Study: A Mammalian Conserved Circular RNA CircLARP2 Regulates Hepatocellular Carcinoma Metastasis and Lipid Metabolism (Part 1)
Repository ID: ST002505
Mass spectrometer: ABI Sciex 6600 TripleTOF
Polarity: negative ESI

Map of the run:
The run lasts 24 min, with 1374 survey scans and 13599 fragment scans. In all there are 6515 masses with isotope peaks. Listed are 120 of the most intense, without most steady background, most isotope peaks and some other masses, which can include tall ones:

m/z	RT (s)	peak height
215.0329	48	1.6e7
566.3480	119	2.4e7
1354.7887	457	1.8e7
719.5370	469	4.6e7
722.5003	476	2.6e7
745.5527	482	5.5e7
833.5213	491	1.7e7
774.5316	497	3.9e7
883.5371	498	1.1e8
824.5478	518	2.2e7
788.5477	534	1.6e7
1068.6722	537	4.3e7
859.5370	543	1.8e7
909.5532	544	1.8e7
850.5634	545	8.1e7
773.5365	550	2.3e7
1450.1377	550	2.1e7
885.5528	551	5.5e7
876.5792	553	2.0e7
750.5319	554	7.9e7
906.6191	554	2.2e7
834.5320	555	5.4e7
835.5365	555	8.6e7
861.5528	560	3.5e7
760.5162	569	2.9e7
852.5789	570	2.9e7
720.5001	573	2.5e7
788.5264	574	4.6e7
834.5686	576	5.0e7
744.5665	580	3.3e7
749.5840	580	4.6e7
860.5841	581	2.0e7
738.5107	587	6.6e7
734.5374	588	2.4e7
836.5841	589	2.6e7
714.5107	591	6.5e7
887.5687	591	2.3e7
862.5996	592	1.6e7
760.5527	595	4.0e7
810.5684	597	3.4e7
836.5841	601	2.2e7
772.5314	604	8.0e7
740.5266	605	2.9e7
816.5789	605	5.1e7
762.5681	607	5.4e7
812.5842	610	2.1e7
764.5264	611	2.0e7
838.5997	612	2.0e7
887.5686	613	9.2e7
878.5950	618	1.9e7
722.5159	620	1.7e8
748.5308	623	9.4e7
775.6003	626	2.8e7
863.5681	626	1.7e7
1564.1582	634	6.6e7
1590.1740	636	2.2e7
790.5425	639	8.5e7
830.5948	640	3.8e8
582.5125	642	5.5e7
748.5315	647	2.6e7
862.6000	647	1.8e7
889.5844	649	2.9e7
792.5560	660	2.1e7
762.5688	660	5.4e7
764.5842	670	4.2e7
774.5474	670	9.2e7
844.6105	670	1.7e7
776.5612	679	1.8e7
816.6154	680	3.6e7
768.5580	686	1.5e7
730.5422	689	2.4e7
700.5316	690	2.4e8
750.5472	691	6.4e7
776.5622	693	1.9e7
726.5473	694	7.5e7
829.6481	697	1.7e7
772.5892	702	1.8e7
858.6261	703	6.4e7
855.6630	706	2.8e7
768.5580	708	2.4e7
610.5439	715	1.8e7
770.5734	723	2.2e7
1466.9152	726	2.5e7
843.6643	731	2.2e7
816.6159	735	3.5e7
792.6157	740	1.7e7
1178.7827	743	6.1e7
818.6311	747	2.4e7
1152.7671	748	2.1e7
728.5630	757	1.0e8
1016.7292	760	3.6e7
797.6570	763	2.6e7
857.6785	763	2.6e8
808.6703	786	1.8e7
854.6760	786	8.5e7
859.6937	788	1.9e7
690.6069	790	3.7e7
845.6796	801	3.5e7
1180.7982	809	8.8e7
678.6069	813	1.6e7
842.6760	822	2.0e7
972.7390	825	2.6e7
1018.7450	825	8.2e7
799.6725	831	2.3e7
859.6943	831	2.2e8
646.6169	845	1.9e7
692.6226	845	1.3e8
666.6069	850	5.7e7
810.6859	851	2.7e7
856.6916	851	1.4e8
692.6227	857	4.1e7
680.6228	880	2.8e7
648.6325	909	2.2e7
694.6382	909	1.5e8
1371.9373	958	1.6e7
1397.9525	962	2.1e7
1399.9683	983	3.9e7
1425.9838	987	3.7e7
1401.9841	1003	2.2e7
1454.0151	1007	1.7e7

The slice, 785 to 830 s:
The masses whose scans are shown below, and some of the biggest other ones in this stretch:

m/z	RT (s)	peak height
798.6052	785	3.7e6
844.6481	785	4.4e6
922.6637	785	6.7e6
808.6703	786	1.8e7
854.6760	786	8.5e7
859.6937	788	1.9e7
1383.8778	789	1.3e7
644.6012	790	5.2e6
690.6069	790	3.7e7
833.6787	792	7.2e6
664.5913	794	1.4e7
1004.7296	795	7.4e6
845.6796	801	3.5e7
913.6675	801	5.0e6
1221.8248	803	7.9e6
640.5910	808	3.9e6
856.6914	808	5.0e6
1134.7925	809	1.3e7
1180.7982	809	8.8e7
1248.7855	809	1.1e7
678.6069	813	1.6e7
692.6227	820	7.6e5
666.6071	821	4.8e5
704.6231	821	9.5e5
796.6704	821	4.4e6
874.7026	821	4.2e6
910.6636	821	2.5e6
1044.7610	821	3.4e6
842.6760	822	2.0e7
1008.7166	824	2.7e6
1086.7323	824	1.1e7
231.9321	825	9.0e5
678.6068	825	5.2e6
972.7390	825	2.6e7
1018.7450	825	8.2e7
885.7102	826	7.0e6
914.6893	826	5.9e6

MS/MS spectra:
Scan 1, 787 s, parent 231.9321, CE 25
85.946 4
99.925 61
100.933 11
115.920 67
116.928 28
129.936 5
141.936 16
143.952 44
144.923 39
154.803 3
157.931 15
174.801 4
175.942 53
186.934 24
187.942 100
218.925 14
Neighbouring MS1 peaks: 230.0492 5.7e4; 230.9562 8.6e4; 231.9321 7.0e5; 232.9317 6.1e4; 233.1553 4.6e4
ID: Reads as inorganic or metal-containing ion.

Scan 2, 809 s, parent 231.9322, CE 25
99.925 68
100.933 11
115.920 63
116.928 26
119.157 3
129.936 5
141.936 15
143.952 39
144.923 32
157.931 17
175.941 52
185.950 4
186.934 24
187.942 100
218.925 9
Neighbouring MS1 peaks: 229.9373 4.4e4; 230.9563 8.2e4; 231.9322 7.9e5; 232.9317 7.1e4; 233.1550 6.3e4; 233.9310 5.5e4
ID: Reads as inorganic or metal-containing ion.

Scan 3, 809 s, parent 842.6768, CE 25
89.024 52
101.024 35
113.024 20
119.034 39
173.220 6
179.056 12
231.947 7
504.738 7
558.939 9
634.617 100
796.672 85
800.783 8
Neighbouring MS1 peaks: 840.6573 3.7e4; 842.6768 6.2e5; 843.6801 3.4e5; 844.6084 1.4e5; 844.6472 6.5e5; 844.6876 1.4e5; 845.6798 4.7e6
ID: Ion formula C48H92NO10-; adduct and structure open.
Peaks: 101.024 C4H5O3-; 113.024 C5H5O3-; 179.056 C6H11O6-; 634.617 C41H80NO3-; 796.672 C47H90NO8- loss of CH2O2

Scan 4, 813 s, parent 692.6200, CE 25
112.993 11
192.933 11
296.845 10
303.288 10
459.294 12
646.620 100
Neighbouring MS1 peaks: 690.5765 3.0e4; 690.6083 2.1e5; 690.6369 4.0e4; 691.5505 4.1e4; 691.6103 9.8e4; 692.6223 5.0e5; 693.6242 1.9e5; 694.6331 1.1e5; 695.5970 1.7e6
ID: Reads as inorganic or metal-containing ion.

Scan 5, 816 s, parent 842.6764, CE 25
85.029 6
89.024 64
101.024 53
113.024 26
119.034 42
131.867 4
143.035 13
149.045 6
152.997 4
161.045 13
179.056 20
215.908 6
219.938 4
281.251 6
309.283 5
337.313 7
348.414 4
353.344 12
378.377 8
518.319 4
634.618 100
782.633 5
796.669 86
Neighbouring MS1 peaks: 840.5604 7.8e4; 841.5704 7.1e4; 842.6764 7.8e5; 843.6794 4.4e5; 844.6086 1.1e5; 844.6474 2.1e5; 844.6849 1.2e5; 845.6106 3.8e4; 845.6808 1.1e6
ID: Ion formula C48H92NO10-; adduct and structure open.
Peaks: 85.029 C4H5O2-; 101.024 C4H5O3-; 113.024 C5H5O3-; 143.035 C6H7O4-; 149.045 C5H9O5-; 161.045 C6H9O5-; 179.056 C6H11O6-; 337.313 C22H41O2-; 353.344 C23H45O2-; 634.618 C41H80NO3-; 796.669 C47H90NO8- loss of CH2O2

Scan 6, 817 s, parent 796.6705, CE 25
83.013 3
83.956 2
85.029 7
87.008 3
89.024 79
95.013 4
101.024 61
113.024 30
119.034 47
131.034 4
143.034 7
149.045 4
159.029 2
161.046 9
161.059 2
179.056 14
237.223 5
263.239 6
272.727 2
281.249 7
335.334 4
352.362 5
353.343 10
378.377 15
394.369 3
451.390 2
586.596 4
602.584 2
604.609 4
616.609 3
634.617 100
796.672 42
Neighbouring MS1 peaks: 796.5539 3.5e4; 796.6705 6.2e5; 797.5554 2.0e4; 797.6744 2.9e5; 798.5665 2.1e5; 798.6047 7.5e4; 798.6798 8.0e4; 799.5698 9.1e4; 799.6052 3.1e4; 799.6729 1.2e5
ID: Comes out with scan 3, and the two masses fit one molecule, C47H91NO8, as [M+HCOO]- there and [M-H]- here. The ion is then C47H90NO8-.

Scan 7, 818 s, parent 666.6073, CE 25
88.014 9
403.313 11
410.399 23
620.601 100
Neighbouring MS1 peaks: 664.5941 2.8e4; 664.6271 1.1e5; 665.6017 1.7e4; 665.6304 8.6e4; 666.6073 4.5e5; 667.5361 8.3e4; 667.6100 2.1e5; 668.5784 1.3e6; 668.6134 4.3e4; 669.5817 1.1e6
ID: Ion formula probably C41H80NO5-.
Peaks: 620.601 C40H78NO3- loss of CH2O2

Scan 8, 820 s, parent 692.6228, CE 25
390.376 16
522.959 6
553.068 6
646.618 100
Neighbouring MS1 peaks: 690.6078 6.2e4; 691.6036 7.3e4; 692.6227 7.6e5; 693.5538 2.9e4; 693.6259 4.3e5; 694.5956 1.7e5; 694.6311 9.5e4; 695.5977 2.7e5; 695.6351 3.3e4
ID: Ion formula C43H82NO5-; adduct and structure open. Class: Sphingolipids.
Peaks: 390.376 C26H48NO-; 646.618 C42H80NO3- loss of CH2O2

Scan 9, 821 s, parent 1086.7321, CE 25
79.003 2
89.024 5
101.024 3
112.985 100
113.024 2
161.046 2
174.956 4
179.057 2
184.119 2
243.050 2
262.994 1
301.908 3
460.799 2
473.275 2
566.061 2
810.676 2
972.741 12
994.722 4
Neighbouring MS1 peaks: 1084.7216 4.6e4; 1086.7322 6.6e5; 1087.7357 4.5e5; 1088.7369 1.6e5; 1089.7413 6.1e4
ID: Ion formula C56H105NNaO17-; adduct and structure open. Another ion of the same compound would help confirm this.

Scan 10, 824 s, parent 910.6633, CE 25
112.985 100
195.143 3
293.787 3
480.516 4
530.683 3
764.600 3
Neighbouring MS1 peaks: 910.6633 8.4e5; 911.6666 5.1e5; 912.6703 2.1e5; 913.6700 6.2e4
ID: This mass peaks at the same time as that of scan 3, and together they fit one molecule, C47H91NO8, as [M+HCOO]- there and [M+HCOO+HCOONa]- here. Going by this scan only: Ion formula C49H91F3NO10-; adduct and structure open. Another ion of the same compound would help confirm this.

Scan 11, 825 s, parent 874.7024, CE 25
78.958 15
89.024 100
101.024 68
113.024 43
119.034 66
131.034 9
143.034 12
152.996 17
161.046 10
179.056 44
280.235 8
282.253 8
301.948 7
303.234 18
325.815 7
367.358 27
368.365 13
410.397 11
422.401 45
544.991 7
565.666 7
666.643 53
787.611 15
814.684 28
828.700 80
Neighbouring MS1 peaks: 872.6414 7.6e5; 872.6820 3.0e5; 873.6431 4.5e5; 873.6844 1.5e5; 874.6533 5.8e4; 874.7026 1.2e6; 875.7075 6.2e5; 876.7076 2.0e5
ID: Ion formula C49H96NO11-; adduct and structure open.

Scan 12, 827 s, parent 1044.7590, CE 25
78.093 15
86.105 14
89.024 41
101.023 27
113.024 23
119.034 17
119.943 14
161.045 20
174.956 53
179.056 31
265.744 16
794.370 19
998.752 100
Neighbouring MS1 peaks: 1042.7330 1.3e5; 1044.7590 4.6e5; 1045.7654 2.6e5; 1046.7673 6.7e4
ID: Ion formula C57H106NO15-; adduct and structure open.
Peaks: 89.024 C3H5O3-; 119.034 C4H7O4-; 161.045 C6H9O5-; 179.056 C6H11O6-; 998.752 C56H104NO13- loss of CH2O2

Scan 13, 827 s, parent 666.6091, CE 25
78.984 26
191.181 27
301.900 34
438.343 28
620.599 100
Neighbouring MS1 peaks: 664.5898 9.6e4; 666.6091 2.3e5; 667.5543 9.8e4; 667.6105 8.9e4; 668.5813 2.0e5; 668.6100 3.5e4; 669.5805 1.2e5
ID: Reads as inorganic or metal-containing ion.

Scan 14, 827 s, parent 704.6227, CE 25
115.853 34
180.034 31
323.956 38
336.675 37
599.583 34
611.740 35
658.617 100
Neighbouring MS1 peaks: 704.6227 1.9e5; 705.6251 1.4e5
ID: Ion formula probably C44H82NO5-. A better scan would help confirm this. Much of the strong signal is not assigned to this ion.

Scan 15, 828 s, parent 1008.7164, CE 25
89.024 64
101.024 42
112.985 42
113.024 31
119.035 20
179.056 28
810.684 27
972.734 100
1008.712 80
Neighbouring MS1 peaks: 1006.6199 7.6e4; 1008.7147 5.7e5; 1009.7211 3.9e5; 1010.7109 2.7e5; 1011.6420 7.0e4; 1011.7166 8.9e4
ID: Ion formula probably C54H103ClNO13-.

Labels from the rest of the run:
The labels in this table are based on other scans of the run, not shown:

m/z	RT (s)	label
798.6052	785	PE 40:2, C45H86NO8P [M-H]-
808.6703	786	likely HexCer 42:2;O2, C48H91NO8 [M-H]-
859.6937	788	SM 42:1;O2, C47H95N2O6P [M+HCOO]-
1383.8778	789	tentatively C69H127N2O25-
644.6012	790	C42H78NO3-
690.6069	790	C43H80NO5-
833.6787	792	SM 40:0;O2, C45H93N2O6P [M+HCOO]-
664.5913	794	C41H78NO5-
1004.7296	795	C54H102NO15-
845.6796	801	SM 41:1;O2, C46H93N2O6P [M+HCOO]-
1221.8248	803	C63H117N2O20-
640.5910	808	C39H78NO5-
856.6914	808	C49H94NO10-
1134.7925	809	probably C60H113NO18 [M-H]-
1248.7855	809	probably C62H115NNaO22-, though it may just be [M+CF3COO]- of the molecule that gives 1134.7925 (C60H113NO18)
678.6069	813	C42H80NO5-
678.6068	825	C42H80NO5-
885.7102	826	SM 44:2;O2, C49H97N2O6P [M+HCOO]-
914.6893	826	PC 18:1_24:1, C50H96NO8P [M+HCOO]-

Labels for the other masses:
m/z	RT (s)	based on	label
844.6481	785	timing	probably [M+Cl]- of the molecule that gives 808.6703 (likely HexCer 42:2;O2)
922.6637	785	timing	probably [M+CF3COO]- of the molecule that gives 808.6703 (likely HexCer 42:2;O2)
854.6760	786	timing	probably [M+HCOO]- of the molecule that gives 808.6703 (likely HexCer 42:2;O2)
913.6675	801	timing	probably [M+HCOO+HCOONa]- of the molecule that gives 845.6796 (SM 41:1;O2)
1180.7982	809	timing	probably [M+HCOO]- of the molecule that gives 1134.7925 (C60H113NO18)
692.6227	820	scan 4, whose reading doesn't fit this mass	unassigned
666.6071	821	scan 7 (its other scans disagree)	tentatively C41H80NO5-
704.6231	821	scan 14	tentatively C44H82NO5- (the spectrum may be mixed)
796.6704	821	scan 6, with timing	probably [M-H]- of the molecule that gives 842.6760 (C47H91NO8)
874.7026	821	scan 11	probably C49H96NO11-
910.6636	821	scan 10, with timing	probably C49H91F3NO10-, though it may just be [M+HCOO+HCOONa]- of the molecule that gives 842.6760 (C47H91NO8)
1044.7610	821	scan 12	C57H106NO15-
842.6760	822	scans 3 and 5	C48H92NO10-, which with 796.6704 fits [M+HCOO]- of C47H91NO8
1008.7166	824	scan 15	tentatively C54H103ClNO13-, which with 972.7390 and 1018.7450 fits [M+Cl]- of C54H103NO13
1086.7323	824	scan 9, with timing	probably C56H105NNaO17-, though it may just be [M+CF3COO]- of the molecule that gives 1008.7166 (tentatively C54H103NO13)
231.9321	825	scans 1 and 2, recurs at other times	probably an inorganic or metal-containing ion (perhaps background, or a peak's tail)
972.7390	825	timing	probably [M-H]- of the molecule that gives 1008.7166 (tentatively C54H103NO13)
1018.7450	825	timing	probably [M+HCOO]- of the molecule that gives 1008.7166 (tentatively C54H103NO13)

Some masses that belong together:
- At 786 s, 4 masses probably come from one molecule, likely HexCer 42:2;O2 (C48H91NO8): 808.6703 [M-H]-, 854.6760 [M+HCOO]-, 844.6481 [M+Cl]- and 922.6637 [M+CF3COO]-.
- At 801 s, 2 masses probably come from one molecule, SM 41:1;O2 (C46H93N2O6P): 845.6796 [M+HCOO]- and 913.6675 [M+HCOO+HCOONa]-.
- At 809 s, 2 masses probably come from one molecule, C60H113NO18: 1134.7925 [M-H]- and 1180.7982 [M+HCOO]-.
- At 822 s, 2 masses probably come from one molecule, C47H91NO8: 842.6760 [M+HCOO]- and 796.6704 [M-H]-.
- At 824 s, 3 masses probably come from one molecule, C54H103NO13: 1008.7166 [M+Cl]-, 972.7390 [M-H]- and 1018.7450 [M+HCOO]-.